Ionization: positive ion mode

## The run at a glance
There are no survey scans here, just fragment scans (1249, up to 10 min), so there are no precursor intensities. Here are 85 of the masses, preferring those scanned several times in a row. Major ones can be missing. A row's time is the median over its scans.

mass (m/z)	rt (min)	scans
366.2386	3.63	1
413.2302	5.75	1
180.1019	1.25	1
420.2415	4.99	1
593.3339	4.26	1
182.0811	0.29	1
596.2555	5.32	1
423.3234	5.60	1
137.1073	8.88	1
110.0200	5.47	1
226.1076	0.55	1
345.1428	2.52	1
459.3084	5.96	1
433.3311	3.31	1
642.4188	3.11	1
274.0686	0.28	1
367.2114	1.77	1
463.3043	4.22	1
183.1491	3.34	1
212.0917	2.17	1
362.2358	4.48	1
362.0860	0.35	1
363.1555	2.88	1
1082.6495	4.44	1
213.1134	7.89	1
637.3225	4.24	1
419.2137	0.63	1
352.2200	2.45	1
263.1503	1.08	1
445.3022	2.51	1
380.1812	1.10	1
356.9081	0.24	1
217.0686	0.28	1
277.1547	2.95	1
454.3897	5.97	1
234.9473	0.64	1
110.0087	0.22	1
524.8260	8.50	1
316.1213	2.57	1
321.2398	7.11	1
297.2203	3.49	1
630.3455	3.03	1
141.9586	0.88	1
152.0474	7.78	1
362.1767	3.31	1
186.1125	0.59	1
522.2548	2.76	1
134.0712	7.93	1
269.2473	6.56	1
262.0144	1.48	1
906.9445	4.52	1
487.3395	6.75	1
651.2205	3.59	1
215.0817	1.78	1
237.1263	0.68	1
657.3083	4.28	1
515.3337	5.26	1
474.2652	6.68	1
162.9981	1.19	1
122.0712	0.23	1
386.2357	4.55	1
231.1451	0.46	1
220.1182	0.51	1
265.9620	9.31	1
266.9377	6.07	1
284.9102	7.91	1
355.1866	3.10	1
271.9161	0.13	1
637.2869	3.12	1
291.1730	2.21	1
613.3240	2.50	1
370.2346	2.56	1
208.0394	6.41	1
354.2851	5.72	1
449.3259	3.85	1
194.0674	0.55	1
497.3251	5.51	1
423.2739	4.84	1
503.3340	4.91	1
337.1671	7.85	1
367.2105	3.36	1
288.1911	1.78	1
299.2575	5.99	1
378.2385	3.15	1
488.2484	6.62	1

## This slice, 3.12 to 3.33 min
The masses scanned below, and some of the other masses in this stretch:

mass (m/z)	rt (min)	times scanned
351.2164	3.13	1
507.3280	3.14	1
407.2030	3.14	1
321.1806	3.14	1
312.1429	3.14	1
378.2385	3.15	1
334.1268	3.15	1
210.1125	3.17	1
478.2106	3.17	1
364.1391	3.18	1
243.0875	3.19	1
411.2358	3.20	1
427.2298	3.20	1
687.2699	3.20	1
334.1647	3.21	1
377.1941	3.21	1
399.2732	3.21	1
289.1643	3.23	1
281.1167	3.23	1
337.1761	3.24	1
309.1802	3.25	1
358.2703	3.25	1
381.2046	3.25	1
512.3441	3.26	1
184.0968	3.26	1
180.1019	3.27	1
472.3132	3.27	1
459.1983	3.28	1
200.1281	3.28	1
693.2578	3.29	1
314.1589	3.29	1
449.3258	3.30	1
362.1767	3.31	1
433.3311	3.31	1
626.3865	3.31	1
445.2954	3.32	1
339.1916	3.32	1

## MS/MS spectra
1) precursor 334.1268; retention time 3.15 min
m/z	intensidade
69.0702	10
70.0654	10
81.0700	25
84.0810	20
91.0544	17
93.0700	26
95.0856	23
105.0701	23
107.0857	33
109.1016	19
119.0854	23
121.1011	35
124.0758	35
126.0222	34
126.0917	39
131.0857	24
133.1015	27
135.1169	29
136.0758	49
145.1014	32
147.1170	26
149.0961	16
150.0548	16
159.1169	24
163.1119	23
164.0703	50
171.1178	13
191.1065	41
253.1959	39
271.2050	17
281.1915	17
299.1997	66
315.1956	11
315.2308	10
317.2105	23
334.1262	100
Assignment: Composition C15H21NNaO6+; not identified further. This ion alone may not settle the call. (p = 0.95).
Fragment ions: 69.0702 C5H9+; 70.0654 C4H8N+; 81.0700 C6H9+; 84.0810 C5H10N+; 91.0544 C7H7+; 93.0700 C7H9+; 95.0856 C7H11+; 105.0701 C8H9+; 107.0857 C8H11+; 109.1016 C8H13+; 119.0854 C9H11+; 121.1011 C9H13+; 124.0758 C7H10NO+; 126.0917 C7H12NO+; 131.0857 C10H11+; 133.1015 C10H13+; 135.1169 C10H15+; 136.0758 C8H10NO+; 145.1014 C11H13+; 147.1170 C11H15+; 149.0961 C10H13O+; 150.0548 C8H8NO2+; 159.1169 C12H15+; 163.1119 C11H15O+; 164.0703 C9H10NO2+; 171.1178 C13H15+; 191.1065 C12H15O2+; 334.1262 precursor

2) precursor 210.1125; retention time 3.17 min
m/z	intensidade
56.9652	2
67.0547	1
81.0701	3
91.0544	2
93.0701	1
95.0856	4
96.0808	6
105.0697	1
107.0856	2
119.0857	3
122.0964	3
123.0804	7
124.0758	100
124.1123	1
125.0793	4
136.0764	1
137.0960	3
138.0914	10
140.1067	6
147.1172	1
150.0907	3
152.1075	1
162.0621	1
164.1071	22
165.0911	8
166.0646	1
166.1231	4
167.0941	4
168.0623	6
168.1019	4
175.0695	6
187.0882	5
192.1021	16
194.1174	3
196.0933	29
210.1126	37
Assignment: Composition C11H16NO3+; not identified further. (p = 1.00).
Fragment ions: 95.0856 C7H11+; 96.0808 C6H10N+; 123.0804 C8H11O+ (C3H5NO2 lost); 124.0758 C7H10NO+ (C4H6O2 lost); 138.0914 C8H12NO+ (C3H4O2 lost); 140.1067 C8H14NO+ (C3H2O2 lost); 164.1071 C10H14NO+ (CH2O2 lost); 165.0911 C10H13O2+ (CH3NO lost); 168.1019 C9H14NO2+ (C2H2O lost); 192.1021 C11H14NO2+ (H2O lost); 210.1126 precursor

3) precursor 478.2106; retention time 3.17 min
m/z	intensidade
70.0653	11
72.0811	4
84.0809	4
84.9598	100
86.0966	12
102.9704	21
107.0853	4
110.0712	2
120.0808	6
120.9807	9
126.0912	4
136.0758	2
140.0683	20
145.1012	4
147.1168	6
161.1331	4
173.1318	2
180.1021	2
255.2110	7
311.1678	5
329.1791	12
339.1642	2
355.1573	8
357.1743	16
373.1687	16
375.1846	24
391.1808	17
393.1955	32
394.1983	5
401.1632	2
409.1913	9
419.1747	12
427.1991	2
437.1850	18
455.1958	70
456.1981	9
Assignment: Small ions: 147.1168 C11H15+, 120.0808 C8H10N+, 86.0966 C5H12N+, 70.0653 C4H8N+.

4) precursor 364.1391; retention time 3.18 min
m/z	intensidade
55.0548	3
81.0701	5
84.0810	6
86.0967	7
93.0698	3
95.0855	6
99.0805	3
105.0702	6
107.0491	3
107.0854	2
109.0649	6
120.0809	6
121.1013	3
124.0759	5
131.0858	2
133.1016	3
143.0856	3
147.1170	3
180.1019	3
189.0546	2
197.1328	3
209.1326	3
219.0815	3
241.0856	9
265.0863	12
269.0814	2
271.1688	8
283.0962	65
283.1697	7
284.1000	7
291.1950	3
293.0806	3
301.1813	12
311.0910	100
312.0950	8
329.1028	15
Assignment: Ion C18H22NO7+, likely [M+NH4]+ of C18H18O7; structure open. (p = 0.95).
Fragment ions: 81.0701 C6H9+; 95.0855 C7H11+; 105.0702 C8H9+; 109.0649 C7H9O+; 241.0856 C15H13O3+; 265.0863 C17H13O3+; 283.0962 C17H15O4+; 311.0910 C18H15O5+ (2 H2O + NH3 lost); 329.1028 C18H17O6+ (H2O + NH3 lost)

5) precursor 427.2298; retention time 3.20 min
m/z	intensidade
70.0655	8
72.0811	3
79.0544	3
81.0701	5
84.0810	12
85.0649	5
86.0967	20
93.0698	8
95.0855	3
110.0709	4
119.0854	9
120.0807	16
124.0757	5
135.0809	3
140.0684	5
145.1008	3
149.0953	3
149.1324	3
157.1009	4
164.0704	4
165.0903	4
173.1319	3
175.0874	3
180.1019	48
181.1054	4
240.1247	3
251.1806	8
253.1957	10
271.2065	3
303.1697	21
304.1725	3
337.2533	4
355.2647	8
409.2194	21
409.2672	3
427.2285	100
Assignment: Mass differences fit H2O to 409.2194. Small ions: 173.1319 C13H17+, 157.1009 C12H13+, 149.1324 C11H17+, 145.1008 C11H13+, 135.0809 C9H11O+, 124.0757 C7H10NO+, 120.0807 C8H10N+, 119.0854 C9H11+, 110.0709 C5H8N3+, 95.0855 C7H11+, 93.0698 C7H9+, 86.0967 C5H12N+, 85.0649 C5H9O+, 84.0810 C5H10N+, 81.0701 C6H9+, 79.0544 C6H7+, 72.0811 C4H10N+, 70.0655 C4H8N+.

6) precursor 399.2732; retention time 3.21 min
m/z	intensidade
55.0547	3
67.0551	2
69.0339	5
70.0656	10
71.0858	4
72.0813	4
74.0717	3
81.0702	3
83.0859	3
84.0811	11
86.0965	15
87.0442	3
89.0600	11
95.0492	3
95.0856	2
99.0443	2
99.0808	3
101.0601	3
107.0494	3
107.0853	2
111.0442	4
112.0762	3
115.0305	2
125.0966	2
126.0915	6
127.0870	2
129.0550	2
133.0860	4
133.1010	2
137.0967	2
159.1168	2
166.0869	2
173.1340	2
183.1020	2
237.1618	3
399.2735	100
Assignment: Small ions: 166.0869 C9H12NO2+, 159.1168 C12H15+, 137.0967 C9H13O+, 133.1010 C10H13+, 133.0860 C6H13O3+, 129.0550 C6H9O3+, 127.0870 C6H11N2O+, 126.0915 C7H12NO+, 125.0966 C8H13O+, 112.0762 C6H10NO+, 111.0442 C6H7O2+, 107.0853 C8H11+, 107.0494 C7H7O+, 101.0601 C5H9O2+, 99.0808 C6H11O+, 99.0443 C5H7O2+, 95.0856 C7H11+, 95.0492 C6H7O+, 89.0600 C4H9O2+, 87.0442 C4H7O2+, 86.0965 C5H12N+, 84.0811 C5H10N+, 83.0859 C6H11+, 81.0702 C6H9+, 74.0717 C2H8N3+, 72.0813 C4H10N+, 71.0858 C5H11+, 70.0656 C4H8N+, 69.0339 C4H5O+, 55.0547 C4H7+.

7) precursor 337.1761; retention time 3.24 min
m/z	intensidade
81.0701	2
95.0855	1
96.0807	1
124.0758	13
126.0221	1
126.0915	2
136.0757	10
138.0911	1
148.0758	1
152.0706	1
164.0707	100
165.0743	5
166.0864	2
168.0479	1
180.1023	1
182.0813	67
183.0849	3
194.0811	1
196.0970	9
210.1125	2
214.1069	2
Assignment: Best ion formula, uncertain: C20H26NaO3+. This ion alone may not settle the call. Much of the strong signal is not assigned to this ion.

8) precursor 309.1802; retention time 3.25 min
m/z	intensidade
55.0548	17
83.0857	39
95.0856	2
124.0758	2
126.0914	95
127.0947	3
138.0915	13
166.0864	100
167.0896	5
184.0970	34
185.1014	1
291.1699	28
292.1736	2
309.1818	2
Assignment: Best formula C16H24N2O4 as [M+H]+; not identified further.
Fragment ions: 55.0548 C4H7+; 83.0857 C6H11+; 126.0914 C7H12NO+; 138.0915 C8H12NO+; 166.0864 C9H12NO2+; 184.0970 C9H14NO3+; 291.1699 C16H23N2O3+ (H2O lost); 309.1818 precursor

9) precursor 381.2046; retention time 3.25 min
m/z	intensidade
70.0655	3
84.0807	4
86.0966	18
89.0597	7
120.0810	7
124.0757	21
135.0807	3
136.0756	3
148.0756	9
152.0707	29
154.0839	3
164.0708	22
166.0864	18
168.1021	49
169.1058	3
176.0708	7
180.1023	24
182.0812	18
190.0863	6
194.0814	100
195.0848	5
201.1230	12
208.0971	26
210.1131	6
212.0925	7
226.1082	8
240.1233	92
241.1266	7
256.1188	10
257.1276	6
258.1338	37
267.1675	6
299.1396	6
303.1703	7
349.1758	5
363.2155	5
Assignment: Small ions: 152.0707 C8H10NO2+, 124.0757 C7H10NO+, 120.0810 C8H10N+, 89.0597 C4H9O2+, 86.0966 C5H12N+.

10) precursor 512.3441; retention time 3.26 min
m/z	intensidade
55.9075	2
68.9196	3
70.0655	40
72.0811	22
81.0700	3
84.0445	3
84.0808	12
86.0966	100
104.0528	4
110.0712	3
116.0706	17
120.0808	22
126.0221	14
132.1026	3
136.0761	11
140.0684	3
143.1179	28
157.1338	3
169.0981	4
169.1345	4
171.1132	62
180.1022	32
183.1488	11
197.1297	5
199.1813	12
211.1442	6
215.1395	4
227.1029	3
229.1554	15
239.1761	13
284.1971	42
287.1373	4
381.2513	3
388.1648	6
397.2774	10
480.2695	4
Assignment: Ion C25H46N5O6+, likely [M+H]+ of C25H45N5O6; structure open. (p = 0.97).
Fragment ions: 70.0655 C4H8N+; 72.0811 C4H10N+; 84.0808 C5H10N+; 86.0966 C5H12N+; 116.0706 C5H10NO2+; 120.0808 C8H10N+; 136.0761 C8H10NO+; 143.1179 C7H15N2O+; 169.0981 C8H13N2O2+; 171.1132 C8H15N2O2+; 180.1022 C10H14NO2+; 183.1488 C10H19N2O+; 199.1813 C11H23N2O+; 211.1442 C11H19N2O2+; 229.1554 C11H21N2O3+; 239.1761 C13H23N2O2+; 284.1971 C14H26N3O3+

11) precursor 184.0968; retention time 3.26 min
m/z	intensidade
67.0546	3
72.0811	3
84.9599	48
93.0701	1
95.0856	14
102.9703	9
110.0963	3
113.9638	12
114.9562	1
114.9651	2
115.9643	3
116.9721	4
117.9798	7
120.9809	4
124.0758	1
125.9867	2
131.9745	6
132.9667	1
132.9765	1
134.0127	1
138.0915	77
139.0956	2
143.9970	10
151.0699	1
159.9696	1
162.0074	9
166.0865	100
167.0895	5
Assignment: Ion C9H14NO3+, likely [M+H]+ of C9H13NO3; structure open. (p = 0.96).
Fragment ions: 95.0856 C7H11+ (C2H3NO3 lost); 138.0915 C8H12NO+ (CH2O2 lost); 166.0865 C9H12NO2+ (H2O lost)

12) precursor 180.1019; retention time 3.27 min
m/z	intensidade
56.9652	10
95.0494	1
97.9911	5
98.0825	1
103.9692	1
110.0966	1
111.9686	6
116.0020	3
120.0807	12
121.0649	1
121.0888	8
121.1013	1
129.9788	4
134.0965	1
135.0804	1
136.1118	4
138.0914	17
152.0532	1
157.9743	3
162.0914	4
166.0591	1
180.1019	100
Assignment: Composition C10H14NO2+; not identified further. (p = 0.99).
Fragment ions: 95.0494 C6H7O+ (C4H7NO lost); 110.0966 C7H12N+ (C3H2O2 lost); 120.0807 C8H10N+ (C2H4O2 lost); 121.0649 C8H9O+ (C2H5NO lost); 121.0888 C8H11N+•; 121.1013 C9H13+ (CHNO2 lost); 134.0965 C9H12N+ (CH2O2 lost); 135.0804 C9H11O+ (CH3NO lost); 136.1118 C9H14N+ (CO2 lost); 138.0914 C8H12NO+ (C2H2O lost); 162.0914 C10H12NO+ (H2O lost); 180.1019 precursor

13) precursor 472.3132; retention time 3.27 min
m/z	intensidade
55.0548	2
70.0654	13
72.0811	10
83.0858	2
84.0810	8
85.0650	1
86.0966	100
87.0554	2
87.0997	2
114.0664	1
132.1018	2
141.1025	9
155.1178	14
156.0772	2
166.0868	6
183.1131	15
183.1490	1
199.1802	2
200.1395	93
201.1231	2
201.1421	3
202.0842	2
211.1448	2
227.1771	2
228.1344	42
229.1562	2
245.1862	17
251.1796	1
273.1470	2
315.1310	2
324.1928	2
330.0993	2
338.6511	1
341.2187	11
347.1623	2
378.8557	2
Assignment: Ion C22H42N5O6+, likely [M+H]+ of C22H41N5O6; structure open. (p = 0.89).
Fragment ions: 70.0654 C4H8N+; 72.0811 C4H10N+; 84.0810 C5H10N+; 86.0966 C5H12N+; 141.1025 C7H13N2O+; 155.1178 C8H15N2O+; 166.0868 C9H12NO2+; 183.1131 C9H15N2O2+; 200.1395 C9H18N3O2+; 228.1344 C10H18N3O3+; 245.1862 C12H25N2O3+; 341.2187 C16H29N4O4+

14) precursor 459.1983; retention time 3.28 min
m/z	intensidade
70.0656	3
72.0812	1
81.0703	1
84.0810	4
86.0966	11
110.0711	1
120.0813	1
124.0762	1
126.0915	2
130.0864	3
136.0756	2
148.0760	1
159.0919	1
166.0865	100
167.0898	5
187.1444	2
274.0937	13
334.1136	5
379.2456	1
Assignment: C21H27N6O6+ fits the precursor's mass; [M+H]+ of C21H26N6O6. Structure not assigned.
Fragment ions: 86.0966 C5H12N+; 166.0865 C9H12NO2+; 274.0937 C12H12N5O3+; 334.1136 C14H16N5O5+

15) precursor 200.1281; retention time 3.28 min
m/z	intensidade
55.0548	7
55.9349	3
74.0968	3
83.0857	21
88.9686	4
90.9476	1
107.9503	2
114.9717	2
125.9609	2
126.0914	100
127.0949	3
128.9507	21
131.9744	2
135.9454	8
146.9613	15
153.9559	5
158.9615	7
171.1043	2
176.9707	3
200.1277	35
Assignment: Ion C10H18NO3+, likely [M+H]+ of C10H17NO3; structure open. (p = 0.85).
Fragment ions: 55.0548 C4H7+; 83.0857 C6H11+; 126.0914 C7H12NO+ (C3H6O2 lost); 200.1277 precursor

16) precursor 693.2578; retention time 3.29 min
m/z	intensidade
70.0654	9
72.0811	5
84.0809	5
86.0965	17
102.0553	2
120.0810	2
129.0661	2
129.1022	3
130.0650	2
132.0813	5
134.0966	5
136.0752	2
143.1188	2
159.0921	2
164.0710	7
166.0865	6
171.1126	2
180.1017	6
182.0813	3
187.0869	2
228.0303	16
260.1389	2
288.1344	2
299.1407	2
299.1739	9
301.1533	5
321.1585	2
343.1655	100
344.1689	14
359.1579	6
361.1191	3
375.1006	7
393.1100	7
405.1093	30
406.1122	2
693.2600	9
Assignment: Small ions: 86.0965 C5H12N+, 84.0809 C5H10N+, 70.0654 C4H8N+.

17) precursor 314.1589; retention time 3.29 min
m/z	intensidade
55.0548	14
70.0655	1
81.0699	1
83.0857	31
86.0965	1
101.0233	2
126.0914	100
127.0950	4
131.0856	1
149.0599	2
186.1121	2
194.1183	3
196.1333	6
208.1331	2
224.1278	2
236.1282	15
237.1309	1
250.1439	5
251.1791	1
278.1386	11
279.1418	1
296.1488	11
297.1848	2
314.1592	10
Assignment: Composition C15H24NO6+; not identified further. (p = 0.97).
Fragment ions: 55.0548 C4H7+; 83.0857 C6H11+; 126.0914 C7H12NO+; 196.1333 C11H18NO2+; 236.1282 C13H18NO3+ (C2H6O3 lost); 250.1439 C14H20NO3+ (CH2O2 + H2O lost); 278.1386 C15H20NO4+ (2 H2O lost); 296.1488 C15H22NO5+ (H2O lost); 314.1592 precursor

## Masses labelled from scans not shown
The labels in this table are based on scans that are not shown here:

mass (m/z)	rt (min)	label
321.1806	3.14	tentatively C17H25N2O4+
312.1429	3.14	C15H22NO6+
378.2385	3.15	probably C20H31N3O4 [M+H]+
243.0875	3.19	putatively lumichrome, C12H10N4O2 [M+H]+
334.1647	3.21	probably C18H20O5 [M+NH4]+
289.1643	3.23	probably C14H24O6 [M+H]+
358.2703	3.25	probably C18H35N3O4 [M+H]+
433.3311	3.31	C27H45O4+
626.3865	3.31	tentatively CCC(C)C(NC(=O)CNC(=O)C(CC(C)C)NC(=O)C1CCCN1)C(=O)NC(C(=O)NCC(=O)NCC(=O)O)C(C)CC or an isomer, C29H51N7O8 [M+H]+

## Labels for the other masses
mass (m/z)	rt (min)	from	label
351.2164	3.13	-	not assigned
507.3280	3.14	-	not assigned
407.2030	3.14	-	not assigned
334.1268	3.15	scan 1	probably C15H21NNaO6+
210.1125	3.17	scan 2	C11H16NO3+
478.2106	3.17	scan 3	not assigned
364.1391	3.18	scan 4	probably C18H18O7 [M+NH4]+
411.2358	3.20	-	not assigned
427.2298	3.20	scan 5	not assigned
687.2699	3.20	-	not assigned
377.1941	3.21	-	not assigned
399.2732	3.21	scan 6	not assigned
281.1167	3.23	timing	probably [M+H-2H2O]+ of the molecule that gives 334.1647 (C18H20O5)
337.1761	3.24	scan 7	tentatively C20H26NaO3+ (the spectrum may be mixed)
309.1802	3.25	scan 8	probably C16H24N2O4 [M+H]+
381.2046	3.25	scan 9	not assigned
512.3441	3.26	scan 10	probably C25H45N5O6 [M+H]+
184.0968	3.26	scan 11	probably C9H13NO3 [M+H]+
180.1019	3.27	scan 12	C10H14NO2+
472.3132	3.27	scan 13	probably C22H41N5O6 [M+H]+
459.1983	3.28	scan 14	probably C21H26N6O6 [M+H]+
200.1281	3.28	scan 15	probably C10H17NO3 [M+H]+
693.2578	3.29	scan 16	not assigned
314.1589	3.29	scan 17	C15H24NO6+
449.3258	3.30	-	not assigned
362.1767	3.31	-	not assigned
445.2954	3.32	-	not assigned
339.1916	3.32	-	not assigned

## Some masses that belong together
- At 3.21 min, 2 masses probably come from one molecule, C18H20O5: 334.1647 [M+NH4]+ and 281.1167 [M+H-2H2O]+.